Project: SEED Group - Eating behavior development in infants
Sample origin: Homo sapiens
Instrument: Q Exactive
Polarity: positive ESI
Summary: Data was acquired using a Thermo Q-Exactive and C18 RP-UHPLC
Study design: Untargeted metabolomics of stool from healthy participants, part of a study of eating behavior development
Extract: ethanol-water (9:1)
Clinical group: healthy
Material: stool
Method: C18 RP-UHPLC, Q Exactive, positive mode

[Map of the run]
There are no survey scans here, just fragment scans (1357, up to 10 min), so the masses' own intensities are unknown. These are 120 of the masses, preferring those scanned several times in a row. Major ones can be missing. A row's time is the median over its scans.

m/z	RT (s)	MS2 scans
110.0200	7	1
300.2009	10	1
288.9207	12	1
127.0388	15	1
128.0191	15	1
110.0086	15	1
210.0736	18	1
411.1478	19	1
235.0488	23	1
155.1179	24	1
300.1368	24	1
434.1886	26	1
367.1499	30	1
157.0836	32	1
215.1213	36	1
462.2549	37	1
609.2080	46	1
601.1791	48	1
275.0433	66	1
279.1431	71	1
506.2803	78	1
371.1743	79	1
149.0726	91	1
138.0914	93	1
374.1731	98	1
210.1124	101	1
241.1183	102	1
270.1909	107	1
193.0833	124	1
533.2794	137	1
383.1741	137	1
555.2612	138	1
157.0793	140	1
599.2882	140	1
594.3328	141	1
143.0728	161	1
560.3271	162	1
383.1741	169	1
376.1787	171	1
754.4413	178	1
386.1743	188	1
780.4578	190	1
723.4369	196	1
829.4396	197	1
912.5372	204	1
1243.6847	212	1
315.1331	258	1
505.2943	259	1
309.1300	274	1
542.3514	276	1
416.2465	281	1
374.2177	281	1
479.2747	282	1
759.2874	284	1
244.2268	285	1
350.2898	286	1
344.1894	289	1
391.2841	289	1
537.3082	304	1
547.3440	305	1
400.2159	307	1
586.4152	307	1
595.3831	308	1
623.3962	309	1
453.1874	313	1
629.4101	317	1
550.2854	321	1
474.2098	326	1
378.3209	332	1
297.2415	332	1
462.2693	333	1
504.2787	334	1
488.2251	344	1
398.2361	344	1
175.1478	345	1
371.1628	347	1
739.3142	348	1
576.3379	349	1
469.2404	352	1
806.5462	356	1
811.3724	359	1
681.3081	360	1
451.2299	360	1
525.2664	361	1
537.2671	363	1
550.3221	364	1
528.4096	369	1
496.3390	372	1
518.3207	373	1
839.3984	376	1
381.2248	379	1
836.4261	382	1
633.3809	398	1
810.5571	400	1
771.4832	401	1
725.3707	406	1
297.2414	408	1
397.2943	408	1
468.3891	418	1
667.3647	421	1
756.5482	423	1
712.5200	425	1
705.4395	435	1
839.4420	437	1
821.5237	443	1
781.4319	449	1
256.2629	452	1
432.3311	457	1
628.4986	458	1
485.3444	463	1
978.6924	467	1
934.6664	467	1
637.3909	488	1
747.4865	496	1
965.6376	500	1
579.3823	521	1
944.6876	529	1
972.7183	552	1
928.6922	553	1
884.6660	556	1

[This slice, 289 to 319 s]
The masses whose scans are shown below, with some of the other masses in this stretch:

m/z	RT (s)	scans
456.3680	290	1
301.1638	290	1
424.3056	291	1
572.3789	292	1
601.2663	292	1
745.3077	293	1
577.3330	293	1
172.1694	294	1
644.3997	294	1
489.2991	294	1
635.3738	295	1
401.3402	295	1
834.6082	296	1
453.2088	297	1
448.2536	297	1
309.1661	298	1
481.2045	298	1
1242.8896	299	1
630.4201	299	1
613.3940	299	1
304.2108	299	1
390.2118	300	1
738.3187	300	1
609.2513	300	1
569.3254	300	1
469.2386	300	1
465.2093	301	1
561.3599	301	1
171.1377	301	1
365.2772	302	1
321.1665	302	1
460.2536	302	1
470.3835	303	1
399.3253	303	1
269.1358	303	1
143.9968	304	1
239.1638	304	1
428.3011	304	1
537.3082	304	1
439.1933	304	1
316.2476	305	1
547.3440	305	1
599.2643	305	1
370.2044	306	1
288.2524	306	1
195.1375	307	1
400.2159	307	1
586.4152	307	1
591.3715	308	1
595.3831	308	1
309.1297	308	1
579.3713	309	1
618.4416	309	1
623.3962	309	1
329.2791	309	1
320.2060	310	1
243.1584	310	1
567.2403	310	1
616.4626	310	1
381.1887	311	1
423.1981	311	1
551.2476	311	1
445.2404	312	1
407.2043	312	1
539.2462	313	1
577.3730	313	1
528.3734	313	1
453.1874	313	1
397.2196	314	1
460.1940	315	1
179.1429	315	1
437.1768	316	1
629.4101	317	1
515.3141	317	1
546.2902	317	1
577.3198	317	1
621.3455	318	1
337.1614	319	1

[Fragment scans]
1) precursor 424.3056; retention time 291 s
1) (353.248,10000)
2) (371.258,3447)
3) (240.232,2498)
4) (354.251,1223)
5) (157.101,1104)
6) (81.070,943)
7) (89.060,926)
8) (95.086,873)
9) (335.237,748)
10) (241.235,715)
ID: Ion formula C24H42NO5+; adduct and structure open. (p = 1.00). Likely class: Steroids and steroid derivatives.
Annotated peaks:
- 81.070 C6H9+
- 95.086 C7H11+
- 157.101 C12H13+
- 240.232 C15H30NO+
- 335.237 C24H31O+
- 353.248 C24H33O2+
- 371.258 C24H35O3+ (2 H2O + NH3 lost)

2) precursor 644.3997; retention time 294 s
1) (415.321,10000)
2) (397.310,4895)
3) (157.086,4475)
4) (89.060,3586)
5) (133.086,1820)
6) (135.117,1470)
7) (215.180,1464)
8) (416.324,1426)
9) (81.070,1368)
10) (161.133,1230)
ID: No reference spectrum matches. Formula: undetermined. Low-mass fragments fit 161.133 C12H17+, 157.086 C8H13O3+, 135.117 C10H15+, 89.060 C4H9O2+, 81.070 C6H9+. Often a marker: 89.060 (polyethylene glycol unit); isomers are possible.

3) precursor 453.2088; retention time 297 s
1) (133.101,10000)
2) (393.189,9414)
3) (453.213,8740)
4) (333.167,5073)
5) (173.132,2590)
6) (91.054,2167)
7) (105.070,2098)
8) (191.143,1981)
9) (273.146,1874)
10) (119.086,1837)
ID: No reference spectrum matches. Candidate ion formulas, none certain: C21H34NaO9+ 0.21. Precursor loses C2H4O2 to 393.189, C6H12O6 to 273.146. Low-mass fragments fit 173.132 C13H17+, 119.086 C9H11+, 105.070 C8H9+, 91.054 C7H7+. Often a marker: 91.054 (benzyl or tropylium); isomers are possible.

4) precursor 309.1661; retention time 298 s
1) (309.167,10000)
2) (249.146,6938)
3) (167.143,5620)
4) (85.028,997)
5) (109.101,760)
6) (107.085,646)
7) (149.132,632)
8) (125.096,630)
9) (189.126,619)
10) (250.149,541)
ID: Tentative composition C15H26NaO5+. This scan alone may not settle the call. (p = 0.69).
Annotated peaks:
- 85.028 C4H5O2+
- 107.085 C8H11+
- 109.101 C8H13+
- 125.096 C8H13O+
- 149.132 C11H17+
- 167.143 C11H19O+
- 189.126 C11H18NaO+
- 249.146 C13H22NaO3+ (C2H4O2 lost)
- 309.167 C15H26NaO5+ (precursor)

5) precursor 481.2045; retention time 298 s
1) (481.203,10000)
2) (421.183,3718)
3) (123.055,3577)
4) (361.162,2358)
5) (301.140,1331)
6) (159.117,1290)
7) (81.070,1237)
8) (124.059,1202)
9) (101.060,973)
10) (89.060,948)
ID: Ion C22H34NaO10+, likely [M+Na]+ of C22H34O10; structure open. (p = 0.79).
Annotated peaks:
- 81.070 C6H9+
- 89.060 C4H9O2+
- 101.060 C5H9O2+
- 159.117 C12H15+
- 301.140 C16H22NaO4+
- 361.162 C18H26NaO6+
- 421.183 C20H30NaO8+ (C2H4O2 lost)
- 481.203 C22H34NaO10+ (precursor)

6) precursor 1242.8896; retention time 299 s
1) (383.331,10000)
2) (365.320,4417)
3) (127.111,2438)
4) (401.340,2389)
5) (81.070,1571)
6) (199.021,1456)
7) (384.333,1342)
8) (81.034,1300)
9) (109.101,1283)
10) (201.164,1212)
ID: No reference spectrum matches. Formula: undetermined. Low-mass fragments fit 109.101 C8H13+, 81.070 C6H9+, 81.034 C5H5O+.

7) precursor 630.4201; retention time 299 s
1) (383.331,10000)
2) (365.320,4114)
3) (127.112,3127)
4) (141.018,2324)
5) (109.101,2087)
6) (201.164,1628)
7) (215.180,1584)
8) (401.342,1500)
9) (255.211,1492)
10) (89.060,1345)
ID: Ion C33H60NO10+, likely [M+NH4]+ of C33H56O10; structure open. (p = 0.95). Likely class: Steroids and steroid derivatives.
Annotated peaks:
- 89.060 C4H9O2+
- 109.101 C8H13+
- 127.112 C8H15O+
- 141.018 C6H5O4+
- 201.164 C15H21+
- 215.180 C16H23+
- 255.211 C19H27+
- 401.342 C27H45O2+

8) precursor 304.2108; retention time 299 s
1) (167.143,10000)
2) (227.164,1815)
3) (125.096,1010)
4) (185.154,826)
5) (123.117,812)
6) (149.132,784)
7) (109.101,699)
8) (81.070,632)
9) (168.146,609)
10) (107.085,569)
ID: Ion C15H30NO5+, likely [M+NH4]+ of C15H26O5; structure open. (p = 0.81).
Annotated peaks:
- 81.070 C6H9+
- 107.085 C8H11+
- 109.101 C8H13+
- 123.117 C9H15+
- 125.096 C8H13O+
- 149.132 C11H17+
- 167.143 C11H19O+
- 185.154 C11H21O2+
- 227.164 C13H23O3+ (C2H7NO2 lost)

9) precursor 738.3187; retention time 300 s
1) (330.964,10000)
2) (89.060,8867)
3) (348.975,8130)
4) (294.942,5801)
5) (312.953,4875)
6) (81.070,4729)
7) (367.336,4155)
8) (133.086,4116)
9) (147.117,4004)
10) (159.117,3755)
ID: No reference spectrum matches. Candidate ion formulas, none certain: C32H52NO18+ 0.77. If right, neutral C32H48O18, [M+NH4]+. Under C32H52NO18+: assigned ions: 367.336 C27H43+, 159.117 C12H15+, 147.117 C11H15+, 89.060 C4H9O2+, 81.070 C6H9+.

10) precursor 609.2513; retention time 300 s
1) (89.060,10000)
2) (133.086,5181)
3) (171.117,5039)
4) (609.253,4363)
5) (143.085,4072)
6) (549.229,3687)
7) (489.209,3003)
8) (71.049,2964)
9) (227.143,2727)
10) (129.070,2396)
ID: Ion C28H42NaO13+, likely [M+Na]+ of C28H42O13; structure open. (p = 0.79).
Annotated peaks:
- 71.049 C4H7O+
- 89.060 C4H9O2+
- 129.070 C10H9+
- 143.085 C11H11+
- 171.117 C13H15+
- 227.143 C16H19O+
- 549.229 C26H38NaO11+ (C2H4O2 lost)
- 609.253 C28H42NaO13+ (precursor)

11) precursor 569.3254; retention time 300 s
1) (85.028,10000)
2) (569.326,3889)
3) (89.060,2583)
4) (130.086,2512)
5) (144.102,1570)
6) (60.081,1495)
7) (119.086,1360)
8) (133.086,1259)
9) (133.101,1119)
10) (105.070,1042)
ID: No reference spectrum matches. Formula: undetermined. Low-mass fragments fit 144.102 C7H14NO2+, 130.086 C6H12NO2+, 119.086 C9H11+, 105.070 C8H9+, 89.060 C4H9O2+, 85.028 C4H5O2+, 60.081 C3H10N+. Often a marker: 89.060 (polyethylene glycol unit), 85.028 (the acylcarnitine marker); isomers are possible.

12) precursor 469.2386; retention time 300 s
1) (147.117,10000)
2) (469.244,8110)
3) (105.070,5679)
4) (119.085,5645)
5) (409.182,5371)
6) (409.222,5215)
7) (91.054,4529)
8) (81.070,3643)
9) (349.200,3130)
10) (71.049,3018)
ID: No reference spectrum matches. Candidate ion formulas, none certain: C22H38NaO9+ 0.11. Low-mass fragments fit 147.117 C11H15+, 119.085 C9H11+, 105.070 C8H9+, 91.054 C7H7+, 81.070 C6H9+, 71.049 C4H7O+. Often a marker: 91.054 (benzyl or tropylium); isomers are possible.

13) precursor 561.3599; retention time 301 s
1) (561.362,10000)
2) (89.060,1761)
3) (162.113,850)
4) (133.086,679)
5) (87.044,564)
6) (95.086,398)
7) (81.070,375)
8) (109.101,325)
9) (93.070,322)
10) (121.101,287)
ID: Ion C27H54NaO10+, likely [M+Na]+ of C27H54O10; structure open. (p = 0.86). Likely class: Organooxygen compounds. This ion alone may not settle the call.
Annotated peaks:
- 81.070 C6H9+
- 87.044 C4H7O2+
- 89.060 C4H9O2+
- 93.070 C7H9+
- 95.086 C7H11+
- 109.101 C8H13+
- 121.101 C9H13+
- 561.362 C27H54NaO10+ (precursor)

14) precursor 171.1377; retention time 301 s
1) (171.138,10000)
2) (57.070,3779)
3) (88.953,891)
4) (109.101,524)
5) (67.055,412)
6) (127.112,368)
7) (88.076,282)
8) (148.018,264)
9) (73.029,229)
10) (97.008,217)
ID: Tentatively 2-hydroxyethyl octanoate, CCCCCCCC(=O)OCCO or a related isomer (C10H20O3, [M+H-H2O]+). (p = 0.51).
Chance of each structure for C10H20O3 [M+H-H2O]+:
- 2-hydroxyethyl octanoate, CCCCCCCC(=O)OCCO: 0.18
- not listed: 0.82
Annotated peaks:
- 57.070 C4H9+
- 67.055 C5H7+
- 73.029 C3H5O2+ (C7H14 lost)
- 109.101 C8H13+ (C2H6O2 lost)
- 127.112 C8H15O+ (C2H4O lost)
- 171.138 C10H19O2+ (precursor)

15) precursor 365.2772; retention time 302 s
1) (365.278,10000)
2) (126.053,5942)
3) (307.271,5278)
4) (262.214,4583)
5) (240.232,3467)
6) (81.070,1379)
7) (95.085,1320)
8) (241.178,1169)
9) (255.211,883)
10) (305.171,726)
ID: Likely Lauramidopropyl betaine, CCCCCCCCCCCC(=O)NCCC[N+](C)(C)CC(=O)[O-] or a close isomer (C19H38N2O3, [M+Na]+). (p = 0.89).
Annotated peaks:
- 81.070 C6H9+
- 95.085 C7H11+
- 126.053 C4H9NNaO2+
- 240.232 C15H30NO+
- 241.178 C12H26NaO3+
- 262.214 C15H29NNaO+
- 307.271 C17H36N2NaO+ (C2H2O2 lost)
- 365.278 C19H38N2NaO3+ (precursor)

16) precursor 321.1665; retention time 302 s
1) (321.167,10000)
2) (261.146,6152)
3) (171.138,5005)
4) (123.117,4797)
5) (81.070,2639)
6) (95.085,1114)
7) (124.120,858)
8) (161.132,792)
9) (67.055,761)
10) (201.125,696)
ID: Ion C16H26NaO5+, likely [M+Na]+ of C16H26O5; structure open. (p = 0.77).
Annotated peaks:
- 67.055 C5H7+
- 81.070 C6H9+
- 95.085 C7H11+
- 123.117 C9H15+
- 161.132 C12H17+
- 171.138 C10H19O2+
- 201.125 C12H18NaO+
- 261.146 C14H22NaO3+ (C2H4O2 lost)
- 321.167 C16H26NaO5+ (precursor)

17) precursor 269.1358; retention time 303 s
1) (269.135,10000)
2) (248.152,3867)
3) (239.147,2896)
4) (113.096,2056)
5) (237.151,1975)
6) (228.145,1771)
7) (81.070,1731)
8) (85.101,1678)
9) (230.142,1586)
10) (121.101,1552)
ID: Tentative composition C12H22NaO5+. The call may need more than this one scan.

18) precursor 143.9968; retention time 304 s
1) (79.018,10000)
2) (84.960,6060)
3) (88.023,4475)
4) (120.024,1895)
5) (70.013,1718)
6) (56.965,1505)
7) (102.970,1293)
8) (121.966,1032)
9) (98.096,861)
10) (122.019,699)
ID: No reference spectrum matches. Formula: undetermined. Low-mass fragments fit 79.018 C5H3O+.

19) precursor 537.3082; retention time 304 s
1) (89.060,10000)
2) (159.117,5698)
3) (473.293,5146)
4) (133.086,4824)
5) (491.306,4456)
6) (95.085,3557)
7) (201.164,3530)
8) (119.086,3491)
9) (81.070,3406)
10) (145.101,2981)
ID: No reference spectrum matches. Candidate ion formulas, none certain: C28H46N2O6P+ 0.11. Precursor loses CH2O2 + H2O to 473.293. Low-mass fragments fit 159.117 C12H15+, 145.101 C11H13+, 119.086 C9H11+, 95.085 C7H11+, 89.060 C4H9O2+, 81.070 C6H9+. Often a marker: 89.060 (polyethylene glycol unit); isomers are possible.

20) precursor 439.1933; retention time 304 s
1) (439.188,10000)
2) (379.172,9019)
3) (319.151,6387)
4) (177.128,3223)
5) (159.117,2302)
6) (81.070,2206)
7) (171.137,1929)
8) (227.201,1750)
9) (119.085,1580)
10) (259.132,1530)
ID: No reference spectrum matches. Candidate ion formulas, none certain: C20H32NaO9+ 0.32; C17H31N2O11+ 0.13. Precursor loses C2H4O2 to 379.172, C6H12O6 to 259.132. Low-mass fragments fit 159.117 C12H15+, 119.085 C9H11+, 81.070 C6H9+.

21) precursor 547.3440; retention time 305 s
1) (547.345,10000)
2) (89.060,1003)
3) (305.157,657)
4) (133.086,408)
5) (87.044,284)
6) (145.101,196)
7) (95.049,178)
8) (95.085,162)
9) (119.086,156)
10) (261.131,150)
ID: Ion C26H52NaO10+, likely [M+Na]+ of C26H52O10; structure open. This ion alone may not settle the call. (p = 0.80).
Annotated peaks:
- 87.044 C4H7O2+
- 89.060 C4H9O2+
- 95.049 C6H7O+
- 95.085 C7H11+
- 119.086 C9H11+
- 145.101 C11H13+
- 261.131 C10H22NaO6+
- 305.157 C12H26NaO7+
- 547.345 C26H52NaO10+ (precursor)

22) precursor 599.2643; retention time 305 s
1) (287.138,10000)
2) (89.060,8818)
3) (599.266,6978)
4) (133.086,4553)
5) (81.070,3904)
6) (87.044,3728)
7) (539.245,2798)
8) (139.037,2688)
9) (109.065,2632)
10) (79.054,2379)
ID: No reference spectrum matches. Formula: undetermined. Precursor loses C2H4O2 to 539.245. Low-mass fragments fit 89.060 C4H9O2+, 87.044 C4H7O2+, 81.070 C6H9+, 79.054 C6H7+. Often a marker: 89.060 (polyethylene glycol unit); isomers are possible.

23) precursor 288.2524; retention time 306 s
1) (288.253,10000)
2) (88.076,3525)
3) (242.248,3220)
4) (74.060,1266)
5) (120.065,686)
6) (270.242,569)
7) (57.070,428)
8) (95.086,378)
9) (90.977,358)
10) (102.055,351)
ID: Ion C16H34NO3+, likely [M+H]+ of C16H33NO3; structure open. (p = 0.96). Likely class: Carboxylic acids and derivatives.
Chance of each structure for C16H33NO3 [M+H]+:
- 2-[dodecyl(2-hydroxyethyl)amino]acetic acid, CCCCCCCCCCCCN(CCO)CC(=O)O: 0.25
- not listed: 0.75
Annotated peaks:
- 57.070 C4H9+
- 74.060 C3H8NO+
- 88.076 C4H10NO+
- 95.086 C7H11+
- 102.055 C4H8NO2+
- 120.065 C4H10NO3+
- 242.248 C15H32NO+ (CH2O2 lost)
- 270.242 C16H32NO2+ (H2O lost)
- 288.253 C16H34NO3+ (precursor)

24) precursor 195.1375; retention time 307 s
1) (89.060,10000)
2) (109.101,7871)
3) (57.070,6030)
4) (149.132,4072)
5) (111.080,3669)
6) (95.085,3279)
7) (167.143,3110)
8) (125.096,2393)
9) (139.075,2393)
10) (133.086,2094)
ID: Ion C12H19O2+, likely [M+H]+ of C12H18O2; structure open. (p = 0.88).
Annotated peaks:
- 57.070 C4H9+
- 95.085 C7H11+
- 109.101 C8H13+ (C4H6O2 lost)
- 111.080 C7H11O+ (C5H8O lost)
- 125.096 C8H13O+ (C4H6O lost)
- 139.075 C8H11O2+ (C4H8 lost)
- 149.132 C11H17+ (CH2O2 lost)
- 167.143 C11H19O+ (CO lost)

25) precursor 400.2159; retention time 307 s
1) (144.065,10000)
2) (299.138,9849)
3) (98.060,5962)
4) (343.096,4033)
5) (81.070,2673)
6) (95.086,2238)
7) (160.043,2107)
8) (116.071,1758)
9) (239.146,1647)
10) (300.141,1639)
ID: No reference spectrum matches. Formula: undetermined. Low-mass fragments fit 144.065 C6H10NO3+, 116.071 C5H10NO2+, 98.060 C5H8NO+, 95.086 C7H11+, 81.070 C6H9+.

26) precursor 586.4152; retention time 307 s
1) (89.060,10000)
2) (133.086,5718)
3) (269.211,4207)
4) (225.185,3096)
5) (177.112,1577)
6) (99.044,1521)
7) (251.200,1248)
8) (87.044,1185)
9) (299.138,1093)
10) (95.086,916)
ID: Ion C28H60NO11+, likely [M+NH4]+ of C28H56O11; structure open. (p = 0.78).
Annotated peaks:
- 87.044 C4H7O2+
- 89.060 C4H9O2+
- 95.086 C7H11+
- 99.044 C5H7O2+
- 177.112 C8H17O4+
- 225.185 C14H25O2+
- 251.200 C16H27O2+
- 269.211 C16H29O3+

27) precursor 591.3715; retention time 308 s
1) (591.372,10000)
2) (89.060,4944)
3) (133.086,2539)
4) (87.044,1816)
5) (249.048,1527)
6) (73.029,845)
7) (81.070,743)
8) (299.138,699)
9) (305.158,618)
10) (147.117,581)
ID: Elutes with scan 26, and together they fit one molecule, C28H56O11, as [M+NH4]+ there and [M+Na]+ here. The ion is then C28H56NaO11+.
Annotated peaks:
- 73.029 C3H5O2+
- 81.070 C6H9+
- 87.044 C4H7O2+
- 89.060 C4H9O2+
- 147.117 C11H15+
- 591.372 C28H56NaO11+ (precursor)

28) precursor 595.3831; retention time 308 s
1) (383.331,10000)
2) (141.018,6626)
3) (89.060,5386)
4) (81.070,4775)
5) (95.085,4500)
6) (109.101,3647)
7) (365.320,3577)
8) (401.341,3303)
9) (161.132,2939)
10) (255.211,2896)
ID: Ion formula C33H55O9+; adduct and structure open. (p = 0.99). Likely class: Steroids and steroid derivatives.
Annotated peaks:
- 81.070 C6H9+
- 95.085 C7H11+
- 109.101 C8H13+
- 141.018 C6H5O4+
- 161.132 C12H17+
- 255.211 C19H27+
- 365.320 C27H41+
- 383.331 C27H43O+
- 401.341 C27H45O2+

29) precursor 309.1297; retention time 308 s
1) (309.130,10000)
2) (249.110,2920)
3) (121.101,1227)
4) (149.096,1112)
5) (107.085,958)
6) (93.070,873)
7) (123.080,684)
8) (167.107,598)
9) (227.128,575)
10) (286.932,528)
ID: Ion C14H22NaO6+, likely [M+Na]+ of C14H22O6; structure open. (p = 0.72).
Annotated peaks:
- 93.070 C7H9+
- 107.085 C8H11+
- 121.101 C9H13+
- 123.080 C8H11O+
- 149.096 C10H13O+
- 167.107 C10H15O2+
- 227.128 C12H19O4+ (C2H3NaO2 lost)
- 249.110 C12H18NaO4+ (C2H4O2 lost)
- 309.130 C14H22NaO6+ (precursor)

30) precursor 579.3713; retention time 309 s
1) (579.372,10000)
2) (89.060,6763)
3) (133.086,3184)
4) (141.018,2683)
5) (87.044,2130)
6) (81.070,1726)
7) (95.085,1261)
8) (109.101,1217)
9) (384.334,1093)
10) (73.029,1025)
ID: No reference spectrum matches. Formula: undetermined. Low-mass fragments fit 109.101 C8H13+, 95.085 C7H11+, 89.060 C4H9O2+, 87.044 C4H7O2+, 81.070 C6H9+, 73.029 C3H5O2+. Often a marker: 89.060 (polyethylene glycol unit); isomers are possible.

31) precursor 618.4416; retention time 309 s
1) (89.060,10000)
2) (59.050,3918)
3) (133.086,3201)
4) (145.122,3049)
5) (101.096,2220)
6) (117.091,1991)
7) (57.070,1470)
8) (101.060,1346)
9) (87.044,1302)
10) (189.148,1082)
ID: Ion C29H64NO12+, likely [M+NH4]+ of C29H60O12; structure open. (p = 0.99).
Annotated peaks:
- 57.070 C4H9+
- 59.050 C3H7O+
- 87.044 C4H7O2+
- 89.060 C4H9O2+
- 101.060 C5H9O2+
- 101.096 C6H13O+
- 117.091 C6H13O2+
- 145.122 C8H17O2+
- 189.148 C10H21O3+

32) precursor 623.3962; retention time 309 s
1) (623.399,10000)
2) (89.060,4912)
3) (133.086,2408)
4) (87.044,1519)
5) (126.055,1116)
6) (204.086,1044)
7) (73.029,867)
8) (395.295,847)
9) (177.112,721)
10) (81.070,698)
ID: Elutes with scan 31, and the two masses fit one molecule, C29H60O12, as [M+NH4]+ there and [M+Na]+ here. That would make the ion C29H60NaO12+.
Annotated peaks:
- 73.029 C3H5O2+
- 81.070 C6H9+
- 87.044 C4H7O2+
- 89.060 C4H9O2+
- 177.112 C8H17O4+
- 623.399 C29H60NaO12+ (precursor)

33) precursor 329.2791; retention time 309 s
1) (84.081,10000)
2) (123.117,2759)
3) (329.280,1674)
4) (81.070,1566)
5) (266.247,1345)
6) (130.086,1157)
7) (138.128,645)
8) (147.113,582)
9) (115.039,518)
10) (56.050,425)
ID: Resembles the [M+H]+ spectrum of FA 11:1 amide of lysine (m/z 313.2486); the precursor differs by +CH4. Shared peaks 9, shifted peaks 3. So [M+H]+ of C18H36N2O3. The scaffold is a hypothesis.
Annotated peaks:
- 81.070 C6H9+
- 84.081 C5H10N+
- 123.117 C9H15+
- 130.086 C6H12NO2+
- 147.113 C6H15N2O2+
- 266.247 C17H32NO+ (CH5NO2 lost)
- 329.280 C18H37N2O3+ (precursor)

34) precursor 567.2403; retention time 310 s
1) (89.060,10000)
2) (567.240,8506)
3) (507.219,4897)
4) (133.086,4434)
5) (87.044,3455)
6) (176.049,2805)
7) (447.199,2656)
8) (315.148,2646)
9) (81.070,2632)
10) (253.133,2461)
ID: Tentative composition C26H40NaO12+. (p = 0.59).
Annotated peaks:
- 81.070 C6H9+
- 87.044 C4H7O2+
- 89.060 C4H9O2+
- 447.199 C22H32NaO8+
- 507.219 C24H36NaO10+ (C2H4O2 lost)
- 567.240 C26H40NaO12+ (precursor)

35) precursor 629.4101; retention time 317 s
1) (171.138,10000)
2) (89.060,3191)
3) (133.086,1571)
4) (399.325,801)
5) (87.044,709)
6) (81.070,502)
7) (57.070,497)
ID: Ion C30H61O13+, likely [M+H]+ of C30H60O13; structure open. (p = 0.91). Likely class: Fatty Acyls.
Chance of each structure for C30H60O13 [M+H]+:
- CCCCCCCC(=O)OCCOCCOCCOCCOCCOCCOCCOCCOCCOCCOCCO: 0.44
- CCCCC(CC)C(=O)OCCOCCOCCOCCOCCOCCOCCOCCOCCOCCOCCO: 0.12
- not listed: 0.44
Annotated peaks:
- 57.070 C4H9+
- 81.070 C6H9+
- 87.044 C4H7O2+
- 89.060 C4H9O2+
- 171.138 C10H19O2+

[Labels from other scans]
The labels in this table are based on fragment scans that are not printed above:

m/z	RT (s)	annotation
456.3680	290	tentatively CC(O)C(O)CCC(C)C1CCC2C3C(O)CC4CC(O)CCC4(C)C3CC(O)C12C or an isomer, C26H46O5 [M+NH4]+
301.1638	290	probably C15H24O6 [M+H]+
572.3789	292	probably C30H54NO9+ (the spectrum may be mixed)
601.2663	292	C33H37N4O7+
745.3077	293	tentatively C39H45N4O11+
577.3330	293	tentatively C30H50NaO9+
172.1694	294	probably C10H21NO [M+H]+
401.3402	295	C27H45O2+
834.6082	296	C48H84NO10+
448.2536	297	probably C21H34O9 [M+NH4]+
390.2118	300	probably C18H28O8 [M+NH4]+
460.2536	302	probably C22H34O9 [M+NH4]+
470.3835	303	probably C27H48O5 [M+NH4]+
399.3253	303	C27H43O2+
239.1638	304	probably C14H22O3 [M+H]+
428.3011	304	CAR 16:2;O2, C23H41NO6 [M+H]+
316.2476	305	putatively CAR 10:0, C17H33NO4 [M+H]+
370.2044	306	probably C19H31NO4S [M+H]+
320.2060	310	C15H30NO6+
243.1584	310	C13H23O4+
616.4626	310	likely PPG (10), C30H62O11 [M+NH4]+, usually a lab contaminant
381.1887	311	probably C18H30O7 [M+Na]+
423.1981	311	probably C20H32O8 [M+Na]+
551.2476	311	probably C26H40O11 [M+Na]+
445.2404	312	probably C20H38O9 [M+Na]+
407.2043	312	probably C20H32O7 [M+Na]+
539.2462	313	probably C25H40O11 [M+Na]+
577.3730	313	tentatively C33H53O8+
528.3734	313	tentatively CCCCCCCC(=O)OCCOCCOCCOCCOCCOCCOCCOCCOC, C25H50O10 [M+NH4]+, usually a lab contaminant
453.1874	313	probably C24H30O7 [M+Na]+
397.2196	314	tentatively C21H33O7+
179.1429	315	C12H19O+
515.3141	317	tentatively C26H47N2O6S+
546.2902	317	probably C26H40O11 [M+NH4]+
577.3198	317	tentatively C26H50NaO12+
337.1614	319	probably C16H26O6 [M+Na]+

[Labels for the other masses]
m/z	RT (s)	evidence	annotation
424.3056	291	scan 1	C24H42NO5+
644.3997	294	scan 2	no label
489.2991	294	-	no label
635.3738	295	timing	probably [M+Na]+ of the molecule that gives 630.4201 (C33H56O10)
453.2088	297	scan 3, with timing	probably [M+Na]+ of the molecule that gives 448.2536 (C21H34O9)
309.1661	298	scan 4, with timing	probably [M+Na]+ of the molecule that gives 304.2108 (C15H26O5)
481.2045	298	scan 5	probably C22H34O10 [M+Na]+
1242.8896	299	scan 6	no label
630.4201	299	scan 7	probably C33H56O10 [M+NH4]+
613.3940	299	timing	probably [M+H]+ of the molecule that gives 630.4201 (C33H56O10)
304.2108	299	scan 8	probably C15H26O5 [M+NH4]+
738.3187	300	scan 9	no label
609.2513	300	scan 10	probably C28H42O13 [M+Na]+
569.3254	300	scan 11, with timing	probably [M+2Na-H]+ of the molecule that gives 547.3440 (C26H52O10)
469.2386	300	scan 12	no label
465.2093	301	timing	probably [M+Na]+ of the molecule that gives 460.2536 (C22H34O9)
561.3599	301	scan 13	probably C27H54O10 [M+Na]+
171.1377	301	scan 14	tentatively 2-hydroxyethyl octanoate or an isomer, C10H20O3 [M+H-H2O]+
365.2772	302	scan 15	likely Lauramidopropyl betaine or an isomer, C19H38N2O3 [M+Na]+, usually a lab contaminant
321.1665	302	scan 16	probably C16H26O5 [M+Na]+
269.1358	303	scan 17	tentatively C12H22NaO5+
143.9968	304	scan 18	no label
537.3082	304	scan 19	no label
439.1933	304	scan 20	no label
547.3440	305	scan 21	probably C26H52O10 [M+Na]+
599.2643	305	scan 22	no label
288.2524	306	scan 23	probably C16H33NO3 [M+H]+
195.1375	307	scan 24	probably C12H18O2 [M+H]+
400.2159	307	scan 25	no label
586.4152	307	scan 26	probably C28H56O11 [M+NH4]+
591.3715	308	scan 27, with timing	probably [M+Na]+ of the molecule that gives 586.4152 (C28H56O11)
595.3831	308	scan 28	C33H55O9+
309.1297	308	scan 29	probably C14H22O6 [M+Na]+
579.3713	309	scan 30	no label
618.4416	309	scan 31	probably C29H60O12 [M+NH4]+
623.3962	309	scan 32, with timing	probably [M+Na]+ of the molecule that gives 618.4416 (C29H60O12)
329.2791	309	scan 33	probably C18H36N2O3 [M+H]+
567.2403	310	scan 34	tentatively C26H40NaO12+
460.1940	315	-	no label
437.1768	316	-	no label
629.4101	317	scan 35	probably C30H60O13 [M+H]+
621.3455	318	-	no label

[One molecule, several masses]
- At 297 s, 2 masses probably come from one molecule, C21H34O9: 448.2536 [M+NH4]+ and 453.2088 [M+Na]+.
- At 299 s, 3 masses probably come from one molecule, C33H56O10: 630.4201 [M+NH4]+, 613.3940 [M+H]+ and 635.3738 [M+Na]+.
- At 299 s, 2 masses probably come from one molecule, C15H26O5: 304.2108 [M+NH4]+ and 309.1661 [M+Na]+.
- At 302 s, 2 masses probably come from one molecule, C22H34O9: 460.2536 [M+NH4]+ and 465.2093 [M+Na]+.
- At 305 s, 2 masses probably come from one molecule, C26H52O10: 547.3440 [M+Na]+ and 569.3254 [M+2Na-H]+.
- At 307 s, 2 masses probably come from one molecule, C28H56O11: 586.4152 [M+NH4]+ and 591.3715 [M+Na]+.
- At 309 s, 2 masses probably come from one molecule, C29H60O12: 618.4416 [M+NH4]+ and 623.3962 [M+Na]+.